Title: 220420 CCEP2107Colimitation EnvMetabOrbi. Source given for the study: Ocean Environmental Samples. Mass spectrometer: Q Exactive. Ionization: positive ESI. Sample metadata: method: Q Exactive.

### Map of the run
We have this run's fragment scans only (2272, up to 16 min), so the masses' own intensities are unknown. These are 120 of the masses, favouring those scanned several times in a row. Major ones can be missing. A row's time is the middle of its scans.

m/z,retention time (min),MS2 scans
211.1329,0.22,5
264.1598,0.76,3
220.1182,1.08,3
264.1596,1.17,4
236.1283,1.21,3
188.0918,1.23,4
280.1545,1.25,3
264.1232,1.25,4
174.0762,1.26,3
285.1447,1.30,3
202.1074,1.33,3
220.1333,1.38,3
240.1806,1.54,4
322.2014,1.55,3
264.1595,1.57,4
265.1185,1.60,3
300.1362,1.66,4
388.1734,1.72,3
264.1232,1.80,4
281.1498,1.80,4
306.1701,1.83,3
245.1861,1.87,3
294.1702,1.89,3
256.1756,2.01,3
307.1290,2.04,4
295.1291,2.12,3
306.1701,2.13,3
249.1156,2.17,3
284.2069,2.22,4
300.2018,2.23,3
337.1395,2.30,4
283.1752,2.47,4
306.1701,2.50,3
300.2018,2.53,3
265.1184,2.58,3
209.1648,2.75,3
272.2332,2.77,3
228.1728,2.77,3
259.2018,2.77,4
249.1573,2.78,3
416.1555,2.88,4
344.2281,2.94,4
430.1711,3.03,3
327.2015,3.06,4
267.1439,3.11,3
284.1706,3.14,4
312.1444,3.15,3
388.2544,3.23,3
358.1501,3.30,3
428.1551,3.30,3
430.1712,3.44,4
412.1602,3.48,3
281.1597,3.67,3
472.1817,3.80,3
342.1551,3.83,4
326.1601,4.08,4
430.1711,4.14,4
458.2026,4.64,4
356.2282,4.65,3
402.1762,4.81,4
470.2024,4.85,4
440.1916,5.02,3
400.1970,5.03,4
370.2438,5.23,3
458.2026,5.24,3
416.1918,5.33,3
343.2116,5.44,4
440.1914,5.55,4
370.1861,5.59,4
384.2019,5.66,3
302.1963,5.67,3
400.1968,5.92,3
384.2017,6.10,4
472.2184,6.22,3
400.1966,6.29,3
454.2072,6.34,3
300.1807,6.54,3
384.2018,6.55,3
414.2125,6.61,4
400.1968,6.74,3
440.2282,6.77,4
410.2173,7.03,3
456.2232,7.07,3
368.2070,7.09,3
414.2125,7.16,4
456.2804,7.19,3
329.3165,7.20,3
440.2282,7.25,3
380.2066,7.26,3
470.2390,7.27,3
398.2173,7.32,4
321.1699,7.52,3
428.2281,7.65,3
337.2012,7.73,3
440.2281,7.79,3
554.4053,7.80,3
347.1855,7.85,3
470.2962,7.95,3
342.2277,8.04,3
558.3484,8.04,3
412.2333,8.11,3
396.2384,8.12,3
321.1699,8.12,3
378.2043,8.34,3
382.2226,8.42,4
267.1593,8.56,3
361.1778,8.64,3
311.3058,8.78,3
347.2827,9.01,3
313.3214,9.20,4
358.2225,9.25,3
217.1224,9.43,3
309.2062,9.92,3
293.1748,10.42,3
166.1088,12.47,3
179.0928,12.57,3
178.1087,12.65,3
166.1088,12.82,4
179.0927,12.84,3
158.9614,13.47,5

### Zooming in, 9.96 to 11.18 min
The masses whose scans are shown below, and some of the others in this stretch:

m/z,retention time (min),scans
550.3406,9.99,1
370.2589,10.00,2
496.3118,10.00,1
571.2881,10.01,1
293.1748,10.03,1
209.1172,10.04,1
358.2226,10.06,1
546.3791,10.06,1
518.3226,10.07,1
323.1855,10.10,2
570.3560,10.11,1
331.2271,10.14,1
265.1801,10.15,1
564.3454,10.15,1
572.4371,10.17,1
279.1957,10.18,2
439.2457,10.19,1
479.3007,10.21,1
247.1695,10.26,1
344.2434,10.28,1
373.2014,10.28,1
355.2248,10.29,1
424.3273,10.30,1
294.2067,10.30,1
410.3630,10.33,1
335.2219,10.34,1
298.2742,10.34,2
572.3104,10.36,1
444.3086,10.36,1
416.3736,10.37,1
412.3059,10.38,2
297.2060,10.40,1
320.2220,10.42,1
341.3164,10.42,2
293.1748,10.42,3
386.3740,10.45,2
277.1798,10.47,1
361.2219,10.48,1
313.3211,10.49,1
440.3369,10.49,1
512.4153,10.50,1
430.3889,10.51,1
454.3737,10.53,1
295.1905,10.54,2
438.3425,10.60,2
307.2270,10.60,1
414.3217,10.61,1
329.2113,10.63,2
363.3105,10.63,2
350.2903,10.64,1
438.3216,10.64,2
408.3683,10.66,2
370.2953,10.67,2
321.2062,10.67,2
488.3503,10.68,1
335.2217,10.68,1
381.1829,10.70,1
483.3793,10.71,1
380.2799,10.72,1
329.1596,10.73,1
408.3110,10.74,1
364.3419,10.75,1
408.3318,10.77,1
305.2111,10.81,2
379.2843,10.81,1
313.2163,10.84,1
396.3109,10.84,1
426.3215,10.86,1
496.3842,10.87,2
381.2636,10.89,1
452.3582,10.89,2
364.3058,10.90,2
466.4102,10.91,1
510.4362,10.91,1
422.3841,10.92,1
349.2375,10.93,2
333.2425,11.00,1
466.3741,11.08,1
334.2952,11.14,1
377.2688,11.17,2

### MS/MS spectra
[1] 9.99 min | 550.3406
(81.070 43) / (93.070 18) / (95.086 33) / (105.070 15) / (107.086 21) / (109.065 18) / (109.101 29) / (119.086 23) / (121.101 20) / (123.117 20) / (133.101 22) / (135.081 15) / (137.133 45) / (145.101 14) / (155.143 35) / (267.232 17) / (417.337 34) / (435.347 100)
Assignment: Ion C27H52NO8S+, likely [M+NH4]+ of C27H48O8S; structure open. A better scan would help confirm this. (p = 0.83).
Peaks:
  m/z 267.232 C17H31O2+
  m/z 155.143 C10H19O+
  m/z 145.101 C11H13+
  m/z 137.133 C10H17+
  m/z 135.081 C9H11O+
  m/z 133.101 C10H13+
  m/z 123.117 C9H15+
  m/z 121.101 C9H13+
  m/z 119.086 C9H11+
  m/z 109.101 C8H13+
  m/z 109.065 C7H9O+
  m/z 107.086 C8H11+
  m/z 105.070 C8H9+
  m/z 95.086 C7H11+
  m/z 93.070 C7H9+
  m/z 81.070 C6H9+

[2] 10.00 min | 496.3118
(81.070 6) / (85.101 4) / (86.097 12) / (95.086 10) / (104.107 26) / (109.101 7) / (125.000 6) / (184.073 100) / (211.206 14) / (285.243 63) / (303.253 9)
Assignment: By mass alone: 109.101 C8H13+, 104.107 C5H14NO+, 95.086 C7H11+, 86.097 C5H12N+, 81.070 C6H9+. Possible markers: 104.107 (choline).

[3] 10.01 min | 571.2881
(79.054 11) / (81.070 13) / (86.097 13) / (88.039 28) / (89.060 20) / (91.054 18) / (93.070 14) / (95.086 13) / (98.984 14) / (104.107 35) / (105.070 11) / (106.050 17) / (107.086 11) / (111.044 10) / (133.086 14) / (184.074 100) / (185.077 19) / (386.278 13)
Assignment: By mass alone: 133.086 C6H13O3+, 111.044 C6H7O2+, 107.086 C8H11+, 106.050 C3H8NO3+, 105.070 C8H9+, 104.107 C5H14NO+, 95.086 C7H11+, 93.070 C7H9+, 91.054 C7H7+, 89.060 C4H9O2+, 88.039 C3H6NO2+, 86.097 C5H12N+, 81.070 C6H9+, 79.054 C6H7+. Possible markers: 104.107 (choline), 91.054 (benzyl or tropylium), 89.060 (polyethylene glycol unit).

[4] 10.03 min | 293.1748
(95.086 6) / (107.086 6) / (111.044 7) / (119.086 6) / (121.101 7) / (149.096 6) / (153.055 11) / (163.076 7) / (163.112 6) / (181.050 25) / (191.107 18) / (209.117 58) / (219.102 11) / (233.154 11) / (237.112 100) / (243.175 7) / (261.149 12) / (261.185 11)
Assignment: Ion C17H25O4+, likely [M+H]+ of C17H24O4; structure open. (p = 0.85).
Peaks:
  m/z 261.149 C16H21O3+ loss of CH4O
  m/z 237.112 C13H17O4+ loss of C4H8
  m/z 233.154 C15H21O2+ loss of C2H4O2
  m/z 219.102 C13H15O3+ loss of C4H10O
  m/z 209.117 C12H17O3+ loss of C5H8O
  m/z 191.107 C12H15O2+ loss of C5H10O2
  m/z 181.050 C9H9O4+ loss of C8H16
  m/z 163.112 C11H15O+ loss of C6H10O3
  m/z 163.076 C10H11O2+ loss of C7H14O2
  m/z 153.055 C8H9O3+ loss of C9H16O
  m/z 149.096 C10H13O+ loss of C7H12O3
  m/z 121.101 C9H13+ loss of C8H12O4
  m/z 119.086 C9H11+ loss of C8H14O4
  m/z 111.044 C6H7O2+ loss of C11H18O2
  m/z 107.086 C8H11+ loss of C9H14O4
  m/z 95.086 C7H11+ loss of C10H14O4

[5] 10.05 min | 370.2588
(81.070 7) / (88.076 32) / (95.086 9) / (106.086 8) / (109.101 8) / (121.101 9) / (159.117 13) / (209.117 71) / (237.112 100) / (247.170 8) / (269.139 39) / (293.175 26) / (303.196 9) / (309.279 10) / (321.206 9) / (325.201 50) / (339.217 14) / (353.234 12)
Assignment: Ion formula C20H36NO5+; adduct and structure open. A better scan would help confirm this. (p = 0.96).
Peaks:
  m/z 339.217 C19H31O5+ loss of CH5N
  m/z 325.201 C18H29O5+ loss of C2H7N
  m/z 321.206 C19H29O4+
  m/z 303.196 C19H27O3+
  m/z 293.175 C17H25O4+
  m/z 269.139 C14H21O5+ loss of C6H15N
  m/z 209.117 C12H17O3+ loss of C8H19NO2
  m/z 159.117 C12H15+
  m/z 121.101 C9H13+
  m/z 109.101 C8H13+
  m/z 95.086 C7H11+
  m/z 81.070 C6H9+

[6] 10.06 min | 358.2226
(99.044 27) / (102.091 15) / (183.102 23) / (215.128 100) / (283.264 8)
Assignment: Ion C18H32NO6+, likely [M+NH4]+ of C18H28O6; structure open. A better scan would help confirm this. (p = 0.76).
Peaks:
  m/z 215.128 C11H19O4+ loss of C7H13NO2
  m/z 183.102 C10H15O3+ loss of C8H17NO3
  m/z 99.044 C5H7O2+

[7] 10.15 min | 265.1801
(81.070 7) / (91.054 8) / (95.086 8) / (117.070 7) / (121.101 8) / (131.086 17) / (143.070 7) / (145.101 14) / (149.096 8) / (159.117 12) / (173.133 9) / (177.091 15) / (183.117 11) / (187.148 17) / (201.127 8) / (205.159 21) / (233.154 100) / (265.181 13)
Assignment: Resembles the [M+H-2H2O]+ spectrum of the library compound (COC(=O)C1=CC(O)C23OOC1CC2(C)CCC3C(C)C, m/z 261.1485); the precursor differs by +H4. Ion formula C16H25O3+. The link is tentative.
Peaks:
  m/z 265.181 C16H25O3+ (precursor)
  m/z 233.154 C15H21O2+ loss of CH4O
  m/z 205.159 C14H21O+ loss of C2H4O2
  m/z 201.127 C14H17O+
  m/z 187.148 C14H19+ loss of C2H6O3
  m/z 183.117 C14H15+
  m/z 177.091 C11H13O2+ loss of C5H12O
  m/z 173.133 C13H17+ loss of C3H8O3
  m/z 159.117 C12H15+ loss of C4H10O3
  m/z 149.096 C10H13O+ loss of C6H12O2
  m/z 145.101 C11H13+ loss of C5H12O3
  m/z 131.086 C10H11+ loss of C6H14O3
  m/z 121.101 C9H13+ loss of C7H12O3
  m/z 117.070 C9H9+ loss of C7H16O3
  m/z 95.086 C7H11+ loss of C9H14O3
  m/z 91.054 C7H7+ loss of C9H18O3
  m/z 81.070 C6H9+ loss of C10H16O3

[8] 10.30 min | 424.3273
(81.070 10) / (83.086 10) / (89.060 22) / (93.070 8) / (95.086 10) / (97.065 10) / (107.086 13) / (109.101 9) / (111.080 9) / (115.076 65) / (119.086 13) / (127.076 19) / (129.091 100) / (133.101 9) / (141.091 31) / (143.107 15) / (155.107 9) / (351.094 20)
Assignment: Best ion formula, uncertain: C21H46NO7+. This spectrum alone may not be enough to confirm it. (p = 0.55).
Peaks:
  m/z 155.107 C9H15O2+
  m/z 143.107 C8H15O2+
  m/z 141.091 C8H13O2+
  m/z 133.101 C10H13+
  m/z 129.091 C7H13O2+
  m/z 127.076 C7H11O2+
  m/z 119.086 C9H11+
  m/z 115.076 C6H11O2+
  m/z 111.080 C7H11O+
  m/z 109.101 C8H13+
  m/z 107.086 C8H11+
  m/z 97.065 C6H9O+
  m/z 95.086 C7H11+
  m/z 93.070 C7H9+
  m/z 89.060 C4H9O2+
  m/z 83.086 C6H11+
  m/z 81.070 C6H9+

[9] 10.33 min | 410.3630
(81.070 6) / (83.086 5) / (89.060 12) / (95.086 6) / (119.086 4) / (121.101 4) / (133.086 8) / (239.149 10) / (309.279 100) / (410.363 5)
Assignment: Ion C25H48NO3+, likely [M]+ of C25H48NO3; structure open. (p = 0.82).
Peaks:
  m/z 410.363 C25H48NO3+ (precursor)
  m/z 309.279 C20H37O2+ loss of C5H11NO
  m/z 121.101 C9H13+
  m/z 119.086 C9H11+
  m/z 95.086 C7H11+
  m/z 83.086 C6H11+
  m/z 81.070 C6H9+
Candidates for C25H48NO3 [M]+, with the chance of each:
  CCCCCCCCC=CCCCCCCCC(=O)OCC[N+]1(C)CCOCC1 (in silico): 0.10
  none of these: 0.90

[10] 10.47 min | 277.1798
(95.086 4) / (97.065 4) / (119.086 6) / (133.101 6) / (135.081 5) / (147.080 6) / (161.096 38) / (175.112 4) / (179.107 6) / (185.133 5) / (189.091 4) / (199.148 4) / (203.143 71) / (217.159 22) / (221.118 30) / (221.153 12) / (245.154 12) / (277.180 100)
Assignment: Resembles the [M+H]+ spectrum of Terrecyclic Acid (C=C1C(=O)CC2C3CCC(C(=O)O)C12CC3(C)C, m/z 249.1485); the precursor differs by +C2H4. That gives C17H24O3 ([M+H]+). The formula is firmer than the structure.
Peaks:
  m/z 277.180 C17H25O3+ (precursor)
  m/z 221.118 C13H17O3+ loss of C4H8
  m/z 217.159 C15H21O+ loss of C2H4O2
  m/z 203.143 C14H19O+ loss of C3H6O2
  m/z 199.148 C15H19+ loss of C2H6O3
  m/z 185.133 C14H17+ loss of C3H8O3
  m/z 179.107 C11H15O2+ loss of C6H10O
  m/z 175.112 C12H15O+ loss of C5H10O2
  m/z 161.096 C11H13O+ loss of C6H12O2
  m/z 147.080 C10H11O+ loss of C7H14O2
  m/z 133.101 C10H13+ loss of C7H12O3
  m/z 119.086 C9H11+ loss of C8H14O3
  m/z 95.086 C7H11+ loss of C10H14O3

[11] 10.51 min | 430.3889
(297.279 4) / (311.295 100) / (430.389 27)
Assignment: Ion formula C25H52NO4+; adduct and structure open. (p = 0.99).
Peaks:
  m/z 430.389 C25H52NO4+ (precursor)
  m/z 311.295 C20H39O2+ loss of C5H13NO2
  m/z 297.279 C19H37O2+ loss of C6H15NO2

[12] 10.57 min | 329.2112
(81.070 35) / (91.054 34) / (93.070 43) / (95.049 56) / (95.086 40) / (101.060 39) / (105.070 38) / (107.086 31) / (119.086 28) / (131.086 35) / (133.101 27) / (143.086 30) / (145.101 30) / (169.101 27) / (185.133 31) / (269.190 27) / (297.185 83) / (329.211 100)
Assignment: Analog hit: dydrogesterone | CC(=O)C1CCC2C3C=CC4=CC(=O)CCC4(C)C3CCC12C | [M+H]+ | delta +15.9949 | +O. So [M+H]+ of C21H28O3. The scaffold is a hypothesis.
Peaks:
  m/z 329.211 C21H29O3+ (precursor)
  m/z 185.133 C14H17+ loss of C7H12O3
  m/z 169.101 C13H13+ loss of C8H16O3
  m/z 145.101 C11H13+ loss of C10H16O3
  m/z 143.086 C11H11+ loss of C10H18O3
  m/z 133.101 C10H13+ loss of C11H16O3
  m/z 131.086 C10H11+ loss of C11H18O3
  m/z 119.086 C9H11+
  m/z 107.086 C8H11+
  m/z 105.070 C8H9+
  m/z 101.060 C5H9O2+
  m/z 95.086 C7H11+
  m/z 95.049 C6H7O+
  m/z 93.070 C7H9+
  m/z 91.054 C7H7+
  m/z 81.070 C6H9+

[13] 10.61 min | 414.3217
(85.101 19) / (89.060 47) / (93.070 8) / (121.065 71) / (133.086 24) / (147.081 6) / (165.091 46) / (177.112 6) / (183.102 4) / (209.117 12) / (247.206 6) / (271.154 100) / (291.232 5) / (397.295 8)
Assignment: Ion C23H44NO5+, likely [M+NH4]+ of C23H40O5; structure open. (p = 1.00).
Peaks:
  m/z 397.295 C23H41O5+ loss of NH3
  m/z 271.154 C14H23O5+ loss of C9H21N
  m/z 209.117 C12H17O3+
  m/z 183.102 C10H15O3+
  m/z 165.091 C10H13O2+
  m/z 147.081 C10H11O+
  m/z 121.065 C8H9O+
  m/z 93.070 C7H9+
  m/z 85.101 C6H13+

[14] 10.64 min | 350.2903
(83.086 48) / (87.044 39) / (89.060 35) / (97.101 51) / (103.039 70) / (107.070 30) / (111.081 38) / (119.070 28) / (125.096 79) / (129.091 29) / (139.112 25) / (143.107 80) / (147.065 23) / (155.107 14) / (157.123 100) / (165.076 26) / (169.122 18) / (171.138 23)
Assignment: Best ion formula, uncertain: C18H40NO5+. (p = 0.56).
Peaks:
  m/z 171.138 C10H19O2+
  m/z 169.122 C10H17O2+
  m/z 165.076 C6H13O5+ loss of C12H27N
  m/z 157.123 C9H17O2+
  m/z 155.107 C9H15O2+
  m/z 147.065 C6H11O4+
  m/z 143.107 C8H15O2+
  m/z 139.112 C9H15O+
  m/z 129.091 C7H13O2+
  m/z 125.096 C8H13O+
  m/z 119.070 C5H11O3+
  m/z 111.081 C7H11O+
  m/z 107.070 C4H11O3+
  m/z 103.039 C4H7O3+
  m/z 97.101 C7H13+
  m/z 87.044 C4H7O2+
  m/z 83.086 C6H11+

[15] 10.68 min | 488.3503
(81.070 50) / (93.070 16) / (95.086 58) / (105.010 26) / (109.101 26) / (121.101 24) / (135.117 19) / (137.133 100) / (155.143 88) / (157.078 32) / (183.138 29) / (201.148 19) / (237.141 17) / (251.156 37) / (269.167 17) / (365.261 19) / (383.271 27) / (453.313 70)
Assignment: Mass differences fit H2O + NH3 to 453.313. By mass alone: 155.143 C10H19O+, 137.133 C10H17+, 135.117 C10H15+, 121.101 C9H13+, 109.101 C8H13+, 95.086 C7H11+, 93.070 C7H9+, 81.070 C6H9+. Tentative formulas, best first: C27H51ClNO4+, score 0.44.

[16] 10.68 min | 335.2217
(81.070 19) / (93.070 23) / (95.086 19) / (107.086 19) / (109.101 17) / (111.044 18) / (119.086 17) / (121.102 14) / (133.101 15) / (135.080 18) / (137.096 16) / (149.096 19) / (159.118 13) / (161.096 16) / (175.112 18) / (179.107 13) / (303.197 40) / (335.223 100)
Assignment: Ion formula C20H31O4+; adduct and structure open. (p = 1.00).
Peaks:
  m/z 335.223 C20H31O4+ (precursor)
  m/z 179.107 C11H15O2+ loss of C9H16O2
  m/z 175.112 C12H15O+ loss of C8H16O3
  m/z 161.096 C11H13O+ loss of C9H18O3
  m/z 159.118 C12H15+ loss of C8H16O4
  m/z 149.096 C10H13O+ loss of C10H18O3
  m/z 137.096 C9H13O+ loss of C11H18O3
  m/z 135.080 C9H11O+
  m/z 133.101 C10H13+
  m/z 121.102 C9H13+
  m/z 119.086 C9H11+
  m/z 111.044 C6H7O2+
  m/z 109.101 C8H13+
  m/z 107.086 C8H11+
  m/z 95.086 C7H11+
  m/z 93.070 C7H9+
  m/z 81.070 C6H9+

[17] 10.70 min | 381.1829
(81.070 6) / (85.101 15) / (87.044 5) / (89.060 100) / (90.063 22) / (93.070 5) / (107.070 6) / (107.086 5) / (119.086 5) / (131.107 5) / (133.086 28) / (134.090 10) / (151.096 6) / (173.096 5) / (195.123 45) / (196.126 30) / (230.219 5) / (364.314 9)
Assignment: Best ion formula, uncertain: C22H30KO3+. Another ion of the same compound would help confirm this. (p = 0.58).
Peaks:
  m/z 173.096 C12H13O+
  m/z 131.107 C7H15O2+
  m/z 119.086 C9H11+
  m/z 107.086 C8H11+
  m/z 107.070 C4H11O3+
  m/z 93.070 C7H9+
  m/z 87.044 C4H7O2+
  m/z 85.101 C6H13+
  m/z 81.070 C6H9+

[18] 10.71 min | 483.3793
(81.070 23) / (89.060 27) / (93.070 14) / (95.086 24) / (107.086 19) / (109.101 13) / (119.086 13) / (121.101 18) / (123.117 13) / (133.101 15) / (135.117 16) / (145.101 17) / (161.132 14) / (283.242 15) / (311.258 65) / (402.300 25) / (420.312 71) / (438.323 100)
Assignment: Mass differences fit C2H7N to 438.323. By mass alone: 161.132 C12H17+, 145.101 C11H13+, 135.117 C10H15+, 133.101 C10H13+, 123.117 C9H15+, 121.101 C9H13+, 119.086 C9H11+, 109.101 C8H13+, 107.086 C8H11+, 95.086 C7H11+, 93.070 C7H9+, 89.060 C4H9O2+, 81.070 C6H9+. Possible markers: 89.060 (polyethylene glycol unit).

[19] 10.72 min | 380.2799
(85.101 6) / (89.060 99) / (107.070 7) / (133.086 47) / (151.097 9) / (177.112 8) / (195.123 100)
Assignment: Best ion formula, uncertain: C22H38NO4+. (p = 0.67).
Peaks:
  m/z 151.097 C6H15O4+
  m/z 107.070 C4H11O3+
  m/z 85.101 C6H13+

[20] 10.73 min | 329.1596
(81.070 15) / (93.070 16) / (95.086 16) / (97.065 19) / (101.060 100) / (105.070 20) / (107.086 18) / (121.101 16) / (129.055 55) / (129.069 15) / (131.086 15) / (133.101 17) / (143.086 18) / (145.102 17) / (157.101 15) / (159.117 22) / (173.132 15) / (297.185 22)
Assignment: Ion formula C16H25O7+; adduct and structure open. (p = 0.97).
Peaks:
  m/z 173.132 C13H17+ loss of C3H8O7
  m/z 159.117 C12H15+ loss of C4H10O7
  m/z 157.101 C12H13+
  m/z 145.102 C11H13+ loss of C5H12O7
  m/z 143.086 C11H11+
  m/z 133.101 C10H13+ loss of C6H12O7
  m/z 131.086 C10H11+ loss of C6H14O7
  m/z 129.069 C10H9+
  m/z 129.055 C6H9O3+
  m/z 121.101 C9H13+
  m/z 107.086 C8H11+
  m/z 105.070 C8H9+
  m/z 101.060 C5H9O2+
  m/z 97.065 C6H9O+
  m/z 95.086 C7H11+
  m/z 93.070 C7H9+
  m/z 81.070 C6H9+

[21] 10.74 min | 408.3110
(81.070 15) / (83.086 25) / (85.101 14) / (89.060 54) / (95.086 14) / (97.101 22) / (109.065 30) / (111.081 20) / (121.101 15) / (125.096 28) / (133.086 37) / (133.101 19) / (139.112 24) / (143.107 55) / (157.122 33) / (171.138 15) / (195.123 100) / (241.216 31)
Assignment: Best ion formula, uncertain: C24H42NO4+. (p = 0.85).
Peaks:
  m/z 241.216 C15H29O2+ loss of C9H13NO2
  m/z 171.138 C10H19O2+
  m/z 157.122 C9H17O2+
  m/z 143.107 C8H15O2+
  m/z 139.112 C9H15O+
  m/z 133.101 C10H13+
  m/z 125.096 C8H13O+
  m/z 121.101 C9H13+
  m/z 111.081 C7H11O+
  m/z 109.065 C7H9O+
  m/z 97.101 C7H13+
  m/z 95.086 C7H11+
  m/z 85.101 C6H13+
  m/z 83.086 C6H11+
  m/z 81.070 C6H9+

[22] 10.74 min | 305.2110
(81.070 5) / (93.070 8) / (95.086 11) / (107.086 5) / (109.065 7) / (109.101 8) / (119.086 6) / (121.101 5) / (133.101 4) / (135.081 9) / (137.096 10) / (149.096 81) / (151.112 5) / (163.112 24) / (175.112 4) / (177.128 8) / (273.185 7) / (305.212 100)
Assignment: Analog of 7-ethenyl-1,4a,7-trimethyl-3,4,6,8,8a,9,10,10a-octahydro-2H-phenanthrene-1-carboxylic acid (C=CC1(C)CC=C2C(CCC3C(C)(C(=O)O)CCCC23C)C1); mass difference +1.9793, +O -CH2. Likely C19H28O3, observed as [M+H]+. The scaffold is a hypothesis.
Peaks:
  m/z 305.212 C19H29O3+ (precursor)
  m/z 175.112 C12H15O+ loss of C7H14O2
  m/z 163.112 C11H15O+ loss of C8H14O2
  m/z 149.096 C10H13O+ loss of C9H16O2
  m/z 137.096 C9H13O+ loss of C10H16O2
  m/z 135.081 C9H11O+ loss of C10H18O2
  m/z 133.101 C10H13+ loss of C9H16O3
  m/z 121.101 C9H13+ loss of C10H16O3
  m/z 119.086 C9H11+ loss of C10H18O3
  m/z 109.101 C8H13+ loss of C11H16O3
  m/z 109.065 C7H9O+ loss of C12H20O2
  m/z 107.086 C8H11+ loss of C11H18O3
  m/z 95.086 C7H11+
  m/z 93.070 C7H9+
  m/z 81.070 C6H9+

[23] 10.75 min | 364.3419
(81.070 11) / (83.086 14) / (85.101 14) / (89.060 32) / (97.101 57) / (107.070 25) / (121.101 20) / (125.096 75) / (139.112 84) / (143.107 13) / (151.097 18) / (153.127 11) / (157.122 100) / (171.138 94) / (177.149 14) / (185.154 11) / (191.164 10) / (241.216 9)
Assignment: Best ion formula, uncertain: C20H46NO4+. A better scan would help confirm this. (p = 0.73).
Peaks:
  m/z 191.164 C10H23O3+ loss of C10H23NO
  m/z 185.154 C11H21O2+
  m/z 177.149 C9H21O3+ loss of C11H25NO
  m/z 171.138 C10H19O2+
  m/z 157.122 C9H17O2+
  m/z 153.127 C10H17O+
  m/z 151.097 C6H15O4+
  m/z 143.107 C8H15O2+
  m/z 139.112 C9H15O+
  m/z 125.096 C8H13O+
  m/z 121.101 C9H13+
  m/z 107.070 C4H11O3+
  m/z 97.101 C7H13+
  m/z 85.101 C6H13+
  m/z 83.086 C6H11+
  m/z 81.070 C6H9+

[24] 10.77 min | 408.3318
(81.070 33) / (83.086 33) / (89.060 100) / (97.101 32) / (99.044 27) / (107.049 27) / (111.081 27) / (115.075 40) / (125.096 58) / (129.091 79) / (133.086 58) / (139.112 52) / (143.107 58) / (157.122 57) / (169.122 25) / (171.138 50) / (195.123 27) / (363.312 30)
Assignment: Ion C21H46NO6+, likely [M+NH4]+ of C21H42O6; structure open. A better scan would help confirm this. (p = 0.72).
Peaks:
  m/z 363.312 C20H43O5+ loss of CH3NO
  m/z 195.123 C8H19O5+
  m/z 171.138 C10H19O2+
  m/z 169.122 C10H17O2+
  m/z 157.122 C9H17O2+
  m/z 143.107 C8H15O2+
  m/z 139.112 C9H15O+
  m/z 129.091 C7H13O2+
  m/z 125.096 C8H13O+
  m/z 115.075 C6H11O2+
  m/z 111.081 C7H11O+
  m/z 107.049 C7H7O+
  m/z 99.044 C5H7O2+
  m/z 97.101 C7H13+
  m/z 83.086 C6H11+
  m/z 81.070 C6H9+
Candidates for C21H42O6 [M+NH4]+, with the chance of each:
  tridecyl 2-[2-[2-(2-hydroxyethoxy)ethoxy]ethoxy]acetate, CCCCCCCCCCCCCOC(=O)COCCOCCOCCO: 0.07
  2-[2-[2-(2-tridecoxyethoxy)ethoxy]ethoxy]acetic acid, CCCCCCCCCCCCCOCCOCCOCCOCC(=O)O: 0.07
  none of these: 0.86

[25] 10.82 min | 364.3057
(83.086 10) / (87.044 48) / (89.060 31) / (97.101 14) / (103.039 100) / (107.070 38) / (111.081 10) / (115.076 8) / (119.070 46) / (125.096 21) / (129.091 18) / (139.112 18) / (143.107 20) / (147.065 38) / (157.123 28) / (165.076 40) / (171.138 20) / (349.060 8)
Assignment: Ion C19H42NO5+, likely [M+NH4]+ of C19H38O5; structure open. A better scan would help confirm this. (p = 0.87).
Peaks:
  m/z 171.138 C10H19O2+
  m/z 165.076 C6H13O5+ loss of C13H29N
  m/z 157.123 C9H17O2+
  m/z 147.065 C6H11O4+
  m/z 143.107 C8H15O2+
  m/z 139.112 C9H15O+
  m/z 129.091 C7H13O2+
  m/z 125.096 C8H13O+
  m/z 119.070 C5H11O3+
  m/z 115.076 C6H11O2+
  m/z 111.081 C7H11O+
  m/z 107.070 C4H11O3+
  m/z 103.039 C4H7O3+
  m/z 97.101 C7H13+
  m/z 87.044 C4H7O2+
  m/z 83.086 C6H11+
Candidates for C19H38O5 [M+NH4]+, with the chance of each:
  methyl 2-[2-(2-dodecoxyethoxy)ethoxy]acetate, CCCCCCCCCCCCOCCOCCOCC(=O)OC: 0.44
  none of these: 0.56

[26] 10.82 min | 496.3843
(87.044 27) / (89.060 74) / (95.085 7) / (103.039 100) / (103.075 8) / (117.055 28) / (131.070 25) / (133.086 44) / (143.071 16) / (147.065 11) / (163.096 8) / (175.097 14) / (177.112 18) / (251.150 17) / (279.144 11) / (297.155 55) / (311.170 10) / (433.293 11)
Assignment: Ion C25H54NO8+, likely [M+NH4]+ of C25H50O8; structure open. (p = 0.90).
Peaks:
  m/z 311.170 C13H27O8+ loss of C12H27N
  m/z 297.155 C12H25O8+ loss of C13H29N
  m/z 251.150 C11H23O6+
  m/z 177.112 C8H17O4+
  m/z 175.097 C8H15O4+
  m/z 163.096 C7H15O4+
  m/z 147.065 C6H11O4+
  m/z 143.071 C7H11O3+
  m/z 133.086 C6H13O3+
  m/z 131.070 C6H11O3+
  m/z 117.055 C5H9O3+
  m/z 103.075 C5H11O2+
  m/z 103.039 C4H7O3+
  m/z 95.085 C7H11+
  m/z 89.060 C4H9O2+
  m/z 87.044 C4H7O2+

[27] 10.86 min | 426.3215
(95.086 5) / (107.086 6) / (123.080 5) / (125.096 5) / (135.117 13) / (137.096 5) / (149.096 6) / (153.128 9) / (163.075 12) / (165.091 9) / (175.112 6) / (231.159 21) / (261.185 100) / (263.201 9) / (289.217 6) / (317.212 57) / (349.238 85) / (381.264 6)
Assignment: Best ion formula, uncertain: C24H44NO5+.

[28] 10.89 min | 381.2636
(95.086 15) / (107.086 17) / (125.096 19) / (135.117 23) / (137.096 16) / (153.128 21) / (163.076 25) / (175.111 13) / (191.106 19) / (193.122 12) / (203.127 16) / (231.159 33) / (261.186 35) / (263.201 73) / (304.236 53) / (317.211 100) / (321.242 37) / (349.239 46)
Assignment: Best ion formula, uncertain: C22H37O5+. A better scan would help confirm this. (p = 0.82).
Peaks:
  m/z 321.242 C20H33O3+ loss of C2H4O2
  m/z 317.211 C20H29O3+
  m/z 263.201 C17H27O2+ loss of C5H10O3
  m/z 261.186 C17H25O2+ loss of C5H12O3
  m/z 231.159 C12H23O4+ loss of C10H14O
  m/z 203.127 C10H19O4+ loss of C12H18O
  m/z 193.122 C12H17O2+ loss of C10H20O3
  m/z 191.106 C12H15O2+ loss of C10H22O3
  m/z 175.111 C12H15O+
  m/z 163.076 C10H11O2+
  m/z 153.128 C10H17O+
  m/z 137.096 C9H13O+
  m/z 135.117 C10H15+
  m/z 125.096 C8H13O+
  m/z 107.086 C8H11+
  m/z 95.086 C7H11+

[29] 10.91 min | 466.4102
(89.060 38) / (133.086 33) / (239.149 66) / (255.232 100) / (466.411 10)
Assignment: Ion C25H56NO6+, likely [M+NH4]+ of C25H52O6; structure open. (p = 0.76).
Peaks:
  m/z 466.411 C25H56NO6+ (precursor)
  m/z 255.232 C16H31O2+
  m/z 239.149 C10H23O6+
Candidates for C25H52O6 [M+NH4]+, with the chance of each:
  CCCCCCCCCCCCCCCOCCOCCOCCOCCOCCO: 0.46
  none of these: 0.54

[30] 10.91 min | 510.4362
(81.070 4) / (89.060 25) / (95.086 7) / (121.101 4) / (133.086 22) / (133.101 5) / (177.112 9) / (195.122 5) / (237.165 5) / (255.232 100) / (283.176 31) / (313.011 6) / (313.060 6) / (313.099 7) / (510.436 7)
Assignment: Ion C27H60NO7+, likely [M+NH4]+ of C27H56O7; structure open. (p = 0.95).
Peaks:
  m/z 510.436 C27H60NO7+ (precursor)
  m/z 283.176 C12H27O7+
  m/z 255.232 C16H31O2+
  m/z 195.122 C8H19O5+
  m/z 133.101 C10H13+
  m/z 121.101 C9H13+
  m/z 95.086 C7H11+
  m/z 81.070 C6H9+
Candidates for C27H56O7 [M+NH4]+, with the chance of each:
  CCCCCCCCCCCCCCCOCCOCCOCCOCCOCCOCCO: 0.46
  none of these: 0.54

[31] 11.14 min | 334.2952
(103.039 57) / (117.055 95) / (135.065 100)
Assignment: Ion formula C18H40NO4+; adduct and structure open. (p = 1.00).
Peaks:
  m/z 135.065 C5H11O4+ loss of C13H29N
  m/z 117.055 C5H9O3+
  m/z 103.039 C4H7O3+

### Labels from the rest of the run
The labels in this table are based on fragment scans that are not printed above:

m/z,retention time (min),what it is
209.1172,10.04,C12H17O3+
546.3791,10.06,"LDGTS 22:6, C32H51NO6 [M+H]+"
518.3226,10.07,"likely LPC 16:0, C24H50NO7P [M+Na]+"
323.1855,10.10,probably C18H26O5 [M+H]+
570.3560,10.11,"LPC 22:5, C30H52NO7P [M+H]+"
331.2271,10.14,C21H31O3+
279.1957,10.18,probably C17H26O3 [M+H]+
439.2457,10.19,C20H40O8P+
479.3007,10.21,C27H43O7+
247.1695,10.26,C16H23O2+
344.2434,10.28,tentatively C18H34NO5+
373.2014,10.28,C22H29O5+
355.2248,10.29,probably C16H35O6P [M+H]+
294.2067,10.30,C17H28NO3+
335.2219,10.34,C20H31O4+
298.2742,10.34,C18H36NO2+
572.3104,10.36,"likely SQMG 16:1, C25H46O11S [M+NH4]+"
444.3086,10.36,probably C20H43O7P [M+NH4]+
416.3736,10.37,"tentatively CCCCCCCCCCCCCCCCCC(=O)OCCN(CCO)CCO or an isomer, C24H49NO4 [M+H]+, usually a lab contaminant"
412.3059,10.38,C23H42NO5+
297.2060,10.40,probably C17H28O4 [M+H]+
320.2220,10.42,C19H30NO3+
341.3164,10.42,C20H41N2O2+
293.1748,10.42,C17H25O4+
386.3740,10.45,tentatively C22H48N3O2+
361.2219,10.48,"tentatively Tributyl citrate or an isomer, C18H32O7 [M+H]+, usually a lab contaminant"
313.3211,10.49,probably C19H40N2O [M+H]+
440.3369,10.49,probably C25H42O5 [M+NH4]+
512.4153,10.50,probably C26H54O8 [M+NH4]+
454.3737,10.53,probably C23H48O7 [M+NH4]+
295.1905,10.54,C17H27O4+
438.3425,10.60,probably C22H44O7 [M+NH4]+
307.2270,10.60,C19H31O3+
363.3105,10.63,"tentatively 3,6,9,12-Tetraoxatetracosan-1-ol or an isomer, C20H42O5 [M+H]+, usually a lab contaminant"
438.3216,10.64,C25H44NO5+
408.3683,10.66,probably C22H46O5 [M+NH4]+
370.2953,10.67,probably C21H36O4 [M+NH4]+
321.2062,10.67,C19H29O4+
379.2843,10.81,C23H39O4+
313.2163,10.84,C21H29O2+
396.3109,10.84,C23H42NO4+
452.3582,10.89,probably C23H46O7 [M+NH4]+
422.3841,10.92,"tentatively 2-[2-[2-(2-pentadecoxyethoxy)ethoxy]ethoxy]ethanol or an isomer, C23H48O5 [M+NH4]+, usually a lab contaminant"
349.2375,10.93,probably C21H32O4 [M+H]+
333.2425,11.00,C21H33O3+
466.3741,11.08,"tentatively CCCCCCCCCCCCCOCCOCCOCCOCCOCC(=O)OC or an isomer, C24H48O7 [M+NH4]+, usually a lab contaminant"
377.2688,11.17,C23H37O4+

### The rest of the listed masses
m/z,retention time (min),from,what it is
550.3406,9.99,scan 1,probably C27H48O8S [M+NH4]+
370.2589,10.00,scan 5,probably C20H36NO5+
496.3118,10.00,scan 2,unknown
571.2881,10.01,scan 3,unknown
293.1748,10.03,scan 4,probably C17H24O4 [M+H]+
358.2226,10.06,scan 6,probably C18H28O6 [M+NH4]+
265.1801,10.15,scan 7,C16H25O3+
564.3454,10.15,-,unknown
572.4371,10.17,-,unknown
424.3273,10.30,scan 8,tentatively C21H46NO7+
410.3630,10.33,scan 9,probably C25H48NO3 [M]+
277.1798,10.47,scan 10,probably C17H24O3 [M+H]+
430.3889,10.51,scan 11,C25H52NO4+
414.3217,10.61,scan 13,probably C23H40O5 [M+NH4]+
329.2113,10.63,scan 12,probably C21H28O3 [M+H]+
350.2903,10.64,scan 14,tentatively C18H40NO5+
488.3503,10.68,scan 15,unknown
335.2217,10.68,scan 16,C20H31O4+
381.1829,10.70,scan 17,tentatively C22H30KO3+
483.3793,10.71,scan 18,unknown
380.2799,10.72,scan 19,tentatively C22H38NO4+
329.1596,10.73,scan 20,C16H25O7+
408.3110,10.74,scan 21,tentatively C24H42NO4+
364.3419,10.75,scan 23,tentatively C20H46NO4+
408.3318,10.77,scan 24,probably C21H42O6 [M+NH4]+
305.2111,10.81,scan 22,probably C19H28O3 [M+H]+
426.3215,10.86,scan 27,tentatively C24H44NO5+
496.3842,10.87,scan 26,probably C25H50O8 [M+NH4]+
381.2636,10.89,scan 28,tentatively C22H37O5+
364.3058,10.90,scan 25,probably C19H38O5 [M+NH4]+
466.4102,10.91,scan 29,probably C25H52O6 [M+NH4]+
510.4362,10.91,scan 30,probably C27H56O7 [M+NH4]+
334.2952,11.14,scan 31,C18H40NO4+